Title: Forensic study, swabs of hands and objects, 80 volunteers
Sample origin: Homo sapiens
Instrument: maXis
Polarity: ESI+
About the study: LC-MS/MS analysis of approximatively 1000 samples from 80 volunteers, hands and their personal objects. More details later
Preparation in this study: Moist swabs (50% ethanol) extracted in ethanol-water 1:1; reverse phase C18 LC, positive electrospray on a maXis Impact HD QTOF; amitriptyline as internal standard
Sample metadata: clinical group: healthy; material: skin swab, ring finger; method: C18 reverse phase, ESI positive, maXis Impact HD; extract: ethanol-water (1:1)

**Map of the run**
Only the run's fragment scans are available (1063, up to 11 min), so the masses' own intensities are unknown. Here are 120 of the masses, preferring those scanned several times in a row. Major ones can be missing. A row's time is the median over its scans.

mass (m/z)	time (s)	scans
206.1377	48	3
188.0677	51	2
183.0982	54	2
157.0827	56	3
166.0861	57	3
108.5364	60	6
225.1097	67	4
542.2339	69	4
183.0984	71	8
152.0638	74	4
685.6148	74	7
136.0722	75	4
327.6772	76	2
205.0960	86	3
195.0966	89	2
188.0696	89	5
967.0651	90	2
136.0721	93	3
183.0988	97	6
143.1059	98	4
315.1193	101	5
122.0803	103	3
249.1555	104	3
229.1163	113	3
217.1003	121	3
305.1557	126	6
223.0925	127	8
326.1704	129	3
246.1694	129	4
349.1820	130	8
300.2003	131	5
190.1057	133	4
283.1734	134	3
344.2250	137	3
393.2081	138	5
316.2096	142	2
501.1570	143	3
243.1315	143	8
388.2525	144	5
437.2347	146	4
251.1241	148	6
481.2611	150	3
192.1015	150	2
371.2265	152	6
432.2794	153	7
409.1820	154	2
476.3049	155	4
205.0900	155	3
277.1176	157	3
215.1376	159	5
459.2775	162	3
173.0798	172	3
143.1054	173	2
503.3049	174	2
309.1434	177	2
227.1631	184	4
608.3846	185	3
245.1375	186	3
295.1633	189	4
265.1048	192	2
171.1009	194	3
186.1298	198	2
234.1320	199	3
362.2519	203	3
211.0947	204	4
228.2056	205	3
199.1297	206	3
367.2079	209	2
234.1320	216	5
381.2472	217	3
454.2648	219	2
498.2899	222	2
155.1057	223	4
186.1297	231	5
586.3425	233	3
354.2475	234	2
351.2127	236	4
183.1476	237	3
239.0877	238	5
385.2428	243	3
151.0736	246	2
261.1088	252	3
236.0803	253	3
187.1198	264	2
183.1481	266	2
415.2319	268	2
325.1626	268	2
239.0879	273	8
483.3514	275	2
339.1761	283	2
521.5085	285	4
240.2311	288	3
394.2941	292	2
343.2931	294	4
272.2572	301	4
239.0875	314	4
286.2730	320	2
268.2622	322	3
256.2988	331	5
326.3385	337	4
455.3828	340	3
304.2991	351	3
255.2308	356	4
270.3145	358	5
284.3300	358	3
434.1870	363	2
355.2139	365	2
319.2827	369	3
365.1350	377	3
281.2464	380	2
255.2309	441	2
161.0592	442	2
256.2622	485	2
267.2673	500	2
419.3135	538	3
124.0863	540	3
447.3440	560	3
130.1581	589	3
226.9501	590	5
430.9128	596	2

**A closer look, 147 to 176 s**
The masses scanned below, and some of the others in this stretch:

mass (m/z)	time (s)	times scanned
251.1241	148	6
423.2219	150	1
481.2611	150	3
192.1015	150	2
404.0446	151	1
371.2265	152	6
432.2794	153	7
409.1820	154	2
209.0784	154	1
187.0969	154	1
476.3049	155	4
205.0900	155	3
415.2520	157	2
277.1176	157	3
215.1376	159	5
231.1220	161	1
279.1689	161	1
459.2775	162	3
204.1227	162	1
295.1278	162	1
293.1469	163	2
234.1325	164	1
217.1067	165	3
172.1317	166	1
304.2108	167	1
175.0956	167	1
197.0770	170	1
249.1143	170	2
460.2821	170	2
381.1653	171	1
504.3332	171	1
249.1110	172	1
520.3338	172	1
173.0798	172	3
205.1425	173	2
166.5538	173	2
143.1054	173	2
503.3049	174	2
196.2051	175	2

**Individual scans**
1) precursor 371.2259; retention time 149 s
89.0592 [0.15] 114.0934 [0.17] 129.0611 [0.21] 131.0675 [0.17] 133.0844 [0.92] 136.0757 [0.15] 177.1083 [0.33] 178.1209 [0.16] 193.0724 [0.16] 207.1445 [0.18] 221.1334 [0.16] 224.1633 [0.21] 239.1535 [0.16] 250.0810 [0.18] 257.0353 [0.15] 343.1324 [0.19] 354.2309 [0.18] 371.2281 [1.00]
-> The ion is C16H35O9+. This scan alone may not settle the call. Much of the strong signal is not assigned to this ion.

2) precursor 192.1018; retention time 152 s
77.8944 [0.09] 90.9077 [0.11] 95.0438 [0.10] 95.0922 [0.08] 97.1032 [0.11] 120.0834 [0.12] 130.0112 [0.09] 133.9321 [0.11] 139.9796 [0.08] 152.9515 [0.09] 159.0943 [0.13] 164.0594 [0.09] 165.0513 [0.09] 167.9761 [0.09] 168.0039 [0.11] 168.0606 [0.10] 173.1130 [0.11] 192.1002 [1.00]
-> Ion formula probably C11H14NO2+. This scan alone may not settle the call.

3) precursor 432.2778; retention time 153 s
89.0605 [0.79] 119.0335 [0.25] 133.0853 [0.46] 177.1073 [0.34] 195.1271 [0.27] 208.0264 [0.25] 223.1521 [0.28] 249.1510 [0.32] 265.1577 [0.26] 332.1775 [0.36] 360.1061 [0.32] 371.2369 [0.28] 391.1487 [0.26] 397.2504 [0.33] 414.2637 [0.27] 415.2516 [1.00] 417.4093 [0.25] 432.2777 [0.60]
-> Ion formula probably C18H42NO10+. This scan alone may not settle the call. Much of the strong signal is not assigned to this ion.

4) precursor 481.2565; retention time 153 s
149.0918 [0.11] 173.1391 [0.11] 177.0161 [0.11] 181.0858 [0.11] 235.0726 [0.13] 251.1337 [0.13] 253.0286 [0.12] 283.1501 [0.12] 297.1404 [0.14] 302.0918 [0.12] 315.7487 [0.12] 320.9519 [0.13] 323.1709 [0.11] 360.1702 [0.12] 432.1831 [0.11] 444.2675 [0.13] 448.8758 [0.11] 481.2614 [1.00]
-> Ion formula probably C20H42NaO11+. Another ion of the same compound would help confirm this.

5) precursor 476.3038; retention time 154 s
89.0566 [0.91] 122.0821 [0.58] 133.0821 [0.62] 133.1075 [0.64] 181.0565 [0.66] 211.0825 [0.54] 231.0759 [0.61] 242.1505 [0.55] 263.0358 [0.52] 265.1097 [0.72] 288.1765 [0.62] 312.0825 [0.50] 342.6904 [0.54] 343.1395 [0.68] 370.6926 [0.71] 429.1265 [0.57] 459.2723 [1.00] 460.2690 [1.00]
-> Ion formula probably C20H46NO11+. This scan alone may not settle the call. Much of the strong signal is not assigned to this ion.

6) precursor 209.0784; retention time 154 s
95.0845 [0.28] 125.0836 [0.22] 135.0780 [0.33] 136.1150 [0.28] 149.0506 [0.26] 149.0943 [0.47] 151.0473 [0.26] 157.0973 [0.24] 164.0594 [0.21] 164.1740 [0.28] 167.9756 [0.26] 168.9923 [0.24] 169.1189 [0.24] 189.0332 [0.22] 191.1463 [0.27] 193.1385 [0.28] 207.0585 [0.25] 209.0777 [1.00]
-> Ion formula probably C9H14NaO4+. Another ion of the same compound would help confirm this. Much of the strong signal is not assigned to this ion.

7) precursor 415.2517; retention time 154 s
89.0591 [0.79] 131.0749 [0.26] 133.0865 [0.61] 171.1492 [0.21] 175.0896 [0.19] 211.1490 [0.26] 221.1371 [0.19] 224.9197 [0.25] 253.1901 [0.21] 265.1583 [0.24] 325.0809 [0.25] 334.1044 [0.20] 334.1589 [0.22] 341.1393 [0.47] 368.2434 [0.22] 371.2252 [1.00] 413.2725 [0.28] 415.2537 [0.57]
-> Tentatively Nonaethylene glycol, OCCOCCOCCOCCOCCOCCOCCOCCOCCO (C18H38O10, [M+H]+). Much of the strong signal is not assigned to this ion.

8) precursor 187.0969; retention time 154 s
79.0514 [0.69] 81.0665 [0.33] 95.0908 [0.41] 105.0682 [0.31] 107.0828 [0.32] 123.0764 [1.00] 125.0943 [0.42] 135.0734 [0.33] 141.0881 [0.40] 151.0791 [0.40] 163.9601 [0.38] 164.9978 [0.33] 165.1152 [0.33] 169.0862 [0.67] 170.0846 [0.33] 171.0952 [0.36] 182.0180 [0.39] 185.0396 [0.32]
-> Losses from the precursor: H2O to 169.0862.

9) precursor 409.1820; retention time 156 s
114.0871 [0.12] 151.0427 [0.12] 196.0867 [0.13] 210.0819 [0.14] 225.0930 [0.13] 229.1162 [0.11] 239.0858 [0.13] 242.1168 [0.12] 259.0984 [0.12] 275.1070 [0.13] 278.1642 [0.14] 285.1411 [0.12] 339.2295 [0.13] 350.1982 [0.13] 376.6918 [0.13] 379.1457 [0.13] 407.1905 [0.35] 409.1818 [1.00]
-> The ion is C16H34KO9+. Another ion of the same compound would help confirm this. Much of the strong signal is not assigned to this ion.

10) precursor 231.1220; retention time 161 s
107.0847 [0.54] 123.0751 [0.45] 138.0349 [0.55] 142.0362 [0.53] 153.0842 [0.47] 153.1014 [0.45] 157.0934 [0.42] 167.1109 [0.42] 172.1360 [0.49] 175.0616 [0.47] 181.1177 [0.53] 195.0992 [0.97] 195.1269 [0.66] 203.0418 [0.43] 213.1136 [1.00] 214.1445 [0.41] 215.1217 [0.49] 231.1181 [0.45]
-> Ion formula probably C11H19O5+. Much of the strong signal is not assigned to this ion.

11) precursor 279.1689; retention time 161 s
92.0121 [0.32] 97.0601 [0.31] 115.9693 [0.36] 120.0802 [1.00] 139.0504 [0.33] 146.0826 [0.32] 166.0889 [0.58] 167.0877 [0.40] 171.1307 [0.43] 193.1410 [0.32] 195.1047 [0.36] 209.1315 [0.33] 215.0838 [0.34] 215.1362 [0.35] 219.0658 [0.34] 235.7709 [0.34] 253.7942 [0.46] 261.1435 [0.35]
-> Ion formula probably C15H23N2O3+. Much of the strong signal is not assigned to this ion.

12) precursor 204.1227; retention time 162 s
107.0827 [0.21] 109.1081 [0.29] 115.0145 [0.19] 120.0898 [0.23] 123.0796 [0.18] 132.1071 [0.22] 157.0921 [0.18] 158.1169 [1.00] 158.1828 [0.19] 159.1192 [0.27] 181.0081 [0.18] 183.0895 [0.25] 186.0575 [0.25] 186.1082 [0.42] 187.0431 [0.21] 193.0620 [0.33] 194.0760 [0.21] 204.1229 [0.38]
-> The ion is C9H18NO4+. Much of the strong signal is not assigned to this ion.

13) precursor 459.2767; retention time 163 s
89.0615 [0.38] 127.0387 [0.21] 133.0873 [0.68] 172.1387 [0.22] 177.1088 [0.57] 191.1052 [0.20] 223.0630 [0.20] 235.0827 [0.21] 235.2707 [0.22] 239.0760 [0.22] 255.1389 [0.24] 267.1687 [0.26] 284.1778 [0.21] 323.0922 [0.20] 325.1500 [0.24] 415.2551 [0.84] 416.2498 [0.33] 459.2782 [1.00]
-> Ion formula probably C20H43O11+. This scan alone may not settle the call. Much of the strong signal is not assigned to this ion.

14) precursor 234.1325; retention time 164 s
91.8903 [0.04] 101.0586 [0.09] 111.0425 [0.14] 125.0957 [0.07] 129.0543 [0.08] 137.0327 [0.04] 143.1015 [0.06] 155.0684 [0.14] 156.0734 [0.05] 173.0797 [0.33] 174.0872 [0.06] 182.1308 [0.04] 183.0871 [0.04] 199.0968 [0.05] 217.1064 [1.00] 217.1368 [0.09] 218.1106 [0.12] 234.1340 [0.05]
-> Tentatively Lactone G (AA-DEG), O=C1CCCCC(=O)OCCOCCO1 (C10H16O5, [M+NH4]+). This scan alone may not settle the call. (p = 0.51).
Annotated peaks:
- 101.0586 C5H9O2+
- 125.0957 C8H13O+
- 129.0543 C6H9O3+
- 173.0797 C8H13O4+ loss of C2H7NO
- 199.0968 C10H15O4+ loss of H2O + NH3
- 217.1064 C10H17O5+ loss of NH3
- 234.1340 C10H20NO5+ (precursor)
Possible structures for C10H16O5 [M+NH4]+ (probability):
- Lactone G (AA-DEG), O=C1CCCCC(=O)OCCOCCO1 51%
- 6-O-ethenyl 1-O-(2-hydroxyethyl) hexanedioate, C=COC(=O)CCCCC(=O)OCCO 4%
- 6-(2-ethenoxyethoxy)-6-oxohexanoic acid, C=COCCOC(=O)CCCCC(=O)O 3%
- something else 42%

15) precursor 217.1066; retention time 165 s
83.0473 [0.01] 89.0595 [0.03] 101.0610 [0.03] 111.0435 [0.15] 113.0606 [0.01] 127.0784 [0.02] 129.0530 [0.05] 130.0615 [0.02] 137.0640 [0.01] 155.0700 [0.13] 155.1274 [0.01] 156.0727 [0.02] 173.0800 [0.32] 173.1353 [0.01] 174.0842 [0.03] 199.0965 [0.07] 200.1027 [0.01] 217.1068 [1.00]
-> Tentatively Lactone G (AA-DEG), O=C1CCCCC(=O)OCCOCCO1 (C10H16O5, [M+H]+). This scan alone may not settle the call. (p = 0.58).
Annotated peaks:
- 89.0595 C4H9O2+
- 111.0435 C6H7O2+
- 155.0700 C8H11O3+ loss of C2H6O2
- 173.0800 C8H13O4+ loss of C2H4O
- 199.0965 C10H15O4+ loss of H2O
- 217.1068 C10H17O5+ (precursor)
Possible structures for C10H16O5 [M+H]+ (probability):
- Lactone G (AA-DEG), O=C1CCCCC(=O)OCCOCCO1 58%
- something else 42%

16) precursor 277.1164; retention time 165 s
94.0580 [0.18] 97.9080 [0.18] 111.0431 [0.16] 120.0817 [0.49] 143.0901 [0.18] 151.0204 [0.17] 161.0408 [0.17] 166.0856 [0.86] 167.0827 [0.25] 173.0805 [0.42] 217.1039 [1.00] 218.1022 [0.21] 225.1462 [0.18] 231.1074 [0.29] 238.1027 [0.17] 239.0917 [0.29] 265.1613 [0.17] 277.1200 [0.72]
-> No annotation.

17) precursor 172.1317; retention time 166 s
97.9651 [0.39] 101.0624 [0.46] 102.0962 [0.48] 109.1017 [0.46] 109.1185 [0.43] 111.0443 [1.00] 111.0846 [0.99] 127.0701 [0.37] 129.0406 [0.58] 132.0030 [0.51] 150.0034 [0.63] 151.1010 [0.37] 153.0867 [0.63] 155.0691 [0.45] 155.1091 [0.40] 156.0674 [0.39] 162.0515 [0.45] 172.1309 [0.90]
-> No confident match or formula.

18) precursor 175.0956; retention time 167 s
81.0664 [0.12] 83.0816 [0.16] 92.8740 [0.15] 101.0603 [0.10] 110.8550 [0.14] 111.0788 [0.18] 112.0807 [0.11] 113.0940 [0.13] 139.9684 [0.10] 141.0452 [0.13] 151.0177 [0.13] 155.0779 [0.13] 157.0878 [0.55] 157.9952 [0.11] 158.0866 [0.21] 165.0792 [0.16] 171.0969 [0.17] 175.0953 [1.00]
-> Ion C8H15O4+, likely [M+H]+ of C8H14O4; structure open. Much of the strong signal is not assigned to this ion.

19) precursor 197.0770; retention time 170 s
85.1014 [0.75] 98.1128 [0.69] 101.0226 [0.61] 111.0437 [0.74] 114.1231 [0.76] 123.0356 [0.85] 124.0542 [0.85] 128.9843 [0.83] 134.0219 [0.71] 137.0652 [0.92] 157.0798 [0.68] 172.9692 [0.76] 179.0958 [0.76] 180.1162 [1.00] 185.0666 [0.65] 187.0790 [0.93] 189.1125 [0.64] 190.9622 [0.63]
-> Elutes with scan 18, and together they fit one molecule, C8H14O4, as [M+H]+ there and [M+Na]+ here. Without that clue: Fragments with one fitting formula: 101.0226 C4H5O3+, 85.1014 C6H13+.

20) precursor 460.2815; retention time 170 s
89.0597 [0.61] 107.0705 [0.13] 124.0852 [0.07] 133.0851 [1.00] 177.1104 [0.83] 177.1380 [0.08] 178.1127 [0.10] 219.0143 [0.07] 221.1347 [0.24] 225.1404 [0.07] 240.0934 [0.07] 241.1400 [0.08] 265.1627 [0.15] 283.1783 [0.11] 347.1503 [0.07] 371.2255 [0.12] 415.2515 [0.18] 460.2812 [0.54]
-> Tentatively decaethylene glycol, OCCOCCOCCOCCOCCOCCOCCOCCOCCOCCO (C20H42O11, [M+H]+). The selected precursor is its M+1 isotope peak. (p = 0.63)

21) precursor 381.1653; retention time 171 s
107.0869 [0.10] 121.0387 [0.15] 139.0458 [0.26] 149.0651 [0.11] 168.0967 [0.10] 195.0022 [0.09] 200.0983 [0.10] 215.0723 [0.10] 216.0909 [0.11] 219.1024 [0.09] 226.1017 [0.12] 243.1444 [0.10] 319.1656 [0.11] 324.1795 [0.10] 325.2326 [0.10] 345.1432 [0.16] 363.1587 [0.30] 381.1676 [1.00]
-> Ion formula probably C21H26NaO5+. This scan alone may not settle the call.

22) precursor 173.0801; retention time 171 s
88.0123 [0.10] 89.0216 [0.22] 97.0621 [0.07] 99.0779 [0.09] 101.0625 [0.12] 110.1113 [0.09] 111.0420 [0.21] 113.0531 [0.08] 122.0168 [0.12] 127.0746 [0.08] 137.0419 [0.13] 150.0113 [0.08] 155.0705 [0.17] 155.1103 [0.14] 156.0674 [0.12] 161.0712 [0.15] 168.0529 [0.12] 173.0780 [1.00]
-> Losses from the precursor: H2O to 155.0705, CH2O2 to 127.0746. Fragments with one fitting formula: 155.0705 C8H11O3+.

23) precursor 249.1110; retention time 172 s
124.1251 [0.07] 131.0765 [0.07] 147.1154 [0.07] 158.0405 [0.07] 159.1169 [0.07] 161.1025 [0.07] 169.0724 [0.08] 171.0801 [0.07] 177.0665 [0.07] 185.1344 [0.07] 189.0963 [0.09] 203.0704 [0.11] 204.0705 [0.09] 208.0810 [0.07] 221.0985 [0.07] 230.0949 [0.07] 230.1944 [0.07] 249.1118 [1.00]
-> Ion formula probably C14H17O4+.

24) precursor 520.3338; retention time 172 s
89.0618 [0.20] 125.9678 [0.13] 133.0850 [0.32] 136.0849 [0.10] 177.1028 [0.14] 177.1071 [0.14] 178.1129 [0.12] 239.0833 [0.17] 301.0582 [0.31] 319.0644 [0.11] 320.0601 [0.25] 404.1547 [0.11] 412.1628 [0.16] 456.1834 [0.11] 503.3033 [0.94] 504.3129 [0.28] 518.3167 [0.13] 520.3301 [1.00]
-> Ion formula probably C22H50NO12+. This scan alone may not settle the call.

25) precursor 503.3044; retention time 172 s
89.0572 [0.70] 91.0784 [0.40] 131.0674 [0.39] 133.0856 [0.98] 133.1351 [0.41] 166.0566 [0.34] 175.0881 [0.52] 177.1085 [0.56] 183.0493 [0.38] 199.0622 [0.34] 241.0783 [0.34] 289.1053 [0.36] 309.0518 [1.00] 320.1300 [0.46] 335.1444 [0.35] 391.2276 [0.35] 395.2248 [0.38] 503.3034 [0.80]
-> The ion is C22H47O12+. This scan alone may not settle the call. Much of the strong signal is not assigned to this ion.

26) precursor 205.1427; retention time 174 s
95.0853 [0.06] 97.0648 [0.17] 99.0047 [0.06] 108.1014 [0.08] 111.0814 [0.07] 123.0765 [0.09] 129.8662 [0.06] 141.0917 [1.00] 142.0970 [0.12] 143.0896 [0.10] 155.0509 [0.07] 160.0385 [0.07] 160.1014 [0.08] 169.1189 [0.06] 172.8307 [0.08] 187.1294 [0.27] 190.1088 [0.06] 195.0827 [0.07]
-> Ion C10H21O4+, likely [M+H]+ of C10H20O4; structure open. This scan alone may not settle the call. (p = 0.91).
Annotated peaks:
- 95.0853 C7H11+
- 97.0648 C6H9O+
- 141.0917 C8H13O2+

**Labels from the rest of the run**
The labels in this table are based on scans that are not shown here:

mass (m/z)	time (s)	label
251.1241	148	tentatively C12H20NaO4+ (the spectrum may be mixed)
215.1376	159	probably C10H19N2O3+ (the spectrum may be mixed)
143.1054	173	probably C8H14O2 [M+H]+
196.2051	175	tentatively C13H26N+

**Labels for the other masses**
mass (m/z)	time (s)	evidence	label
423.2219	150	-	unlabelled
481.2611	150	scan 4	tentatively C20H42NaO11+, in a PEG-type series, so probably a contaminant
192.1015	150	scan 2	tentatively C11H14NO2+
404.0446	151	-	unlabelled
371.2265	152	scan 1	probably C16H35O9+ (the spectrum may be mixed), in a PEG-type series, so probably a contaminant
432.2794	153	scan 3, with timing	probably [M+NH4]+ of the molecule that gives 415.2520 (tentatively Nonaethylene glycol), usually a lab contaminant
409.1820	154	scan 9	probably C16H34KO9+ (the spectrum may be mixed)
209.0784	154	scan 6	tentatively C9H14NaO4+ (the spectrum may be mixed)
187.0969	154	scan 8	unlabelled
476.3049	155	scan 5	tentatively C20H46NO11+ (the spectrum may be mixed), in a PEG-type series, so probably a contaminant
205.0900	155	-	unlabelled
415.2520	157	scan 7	tentatively Nonaethylene glycol, C18H38O10 [M+H]+ (the spectrum may be mixed), usually a lab contaminant
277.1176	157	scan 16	unlabelled
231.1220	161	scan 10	tentatively C11H19O5+ (the spectrum may be mixed)
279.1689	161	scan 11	tentatively C15H23N2O3+ (the spectrum may be mixed)
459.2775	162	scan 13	tentatively C20H43O11+ (the spectrum may be mixed), in a PEG-type series, so probably a contaminant
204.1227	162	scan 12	probably C9H18NO4+ (the spectrum may be mixed)
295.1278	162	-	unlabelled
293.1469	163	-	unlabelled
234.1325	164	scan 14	tentatively Lactone G (AA-DEG), C10H16O5 [M+NH4]+, usually a lab contaminant
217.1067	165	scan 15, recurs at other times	tentatively Lactone G (AA-DEG), C10H16O5 [M+H]+, usually a lab contaminant (perhaps background, or a peak's tail)
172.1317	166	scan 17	unlabelled
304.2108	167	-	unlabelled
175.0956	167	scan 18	probably C8H14O4 [M+H]+ (the spectrum may be mixed)
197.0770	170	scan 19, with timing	probably [M+Na]+ of the molecule that gives 175.0956 (C8H14O4)
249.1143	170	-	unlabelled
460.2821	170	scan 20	perhaps an isotope peak of C20H43O11+
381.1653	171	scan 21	tentatively C21H26NaO5+
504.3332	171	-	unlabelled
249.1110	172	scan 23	tentatively C14H17O4+
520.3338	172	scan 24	tentatively C22H50NO12+, in a PEG-type series, so probably a contaminant
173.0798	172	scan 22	unlabelled
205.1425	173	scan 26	probably C10H20O4 [M+H]+
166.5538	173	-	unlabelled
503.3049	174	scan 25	probably C22H47O12+ (the spectrum may be mixed), in a PEG-type series, so probably a contaminant

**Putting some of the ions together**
- At 157 s, 2 masses probably come from one molecule, tentatively Nonaethylene glycol (C18H38O10), usually a lab contaminant: 415.2520 [M+H]+ and 432.2794 [M+NH4]+.
- At 167 s, 2 masses probably come from one molecule, C8H14O4: 175.0956 [M+H]+ and 197.0770 [M+Na]+.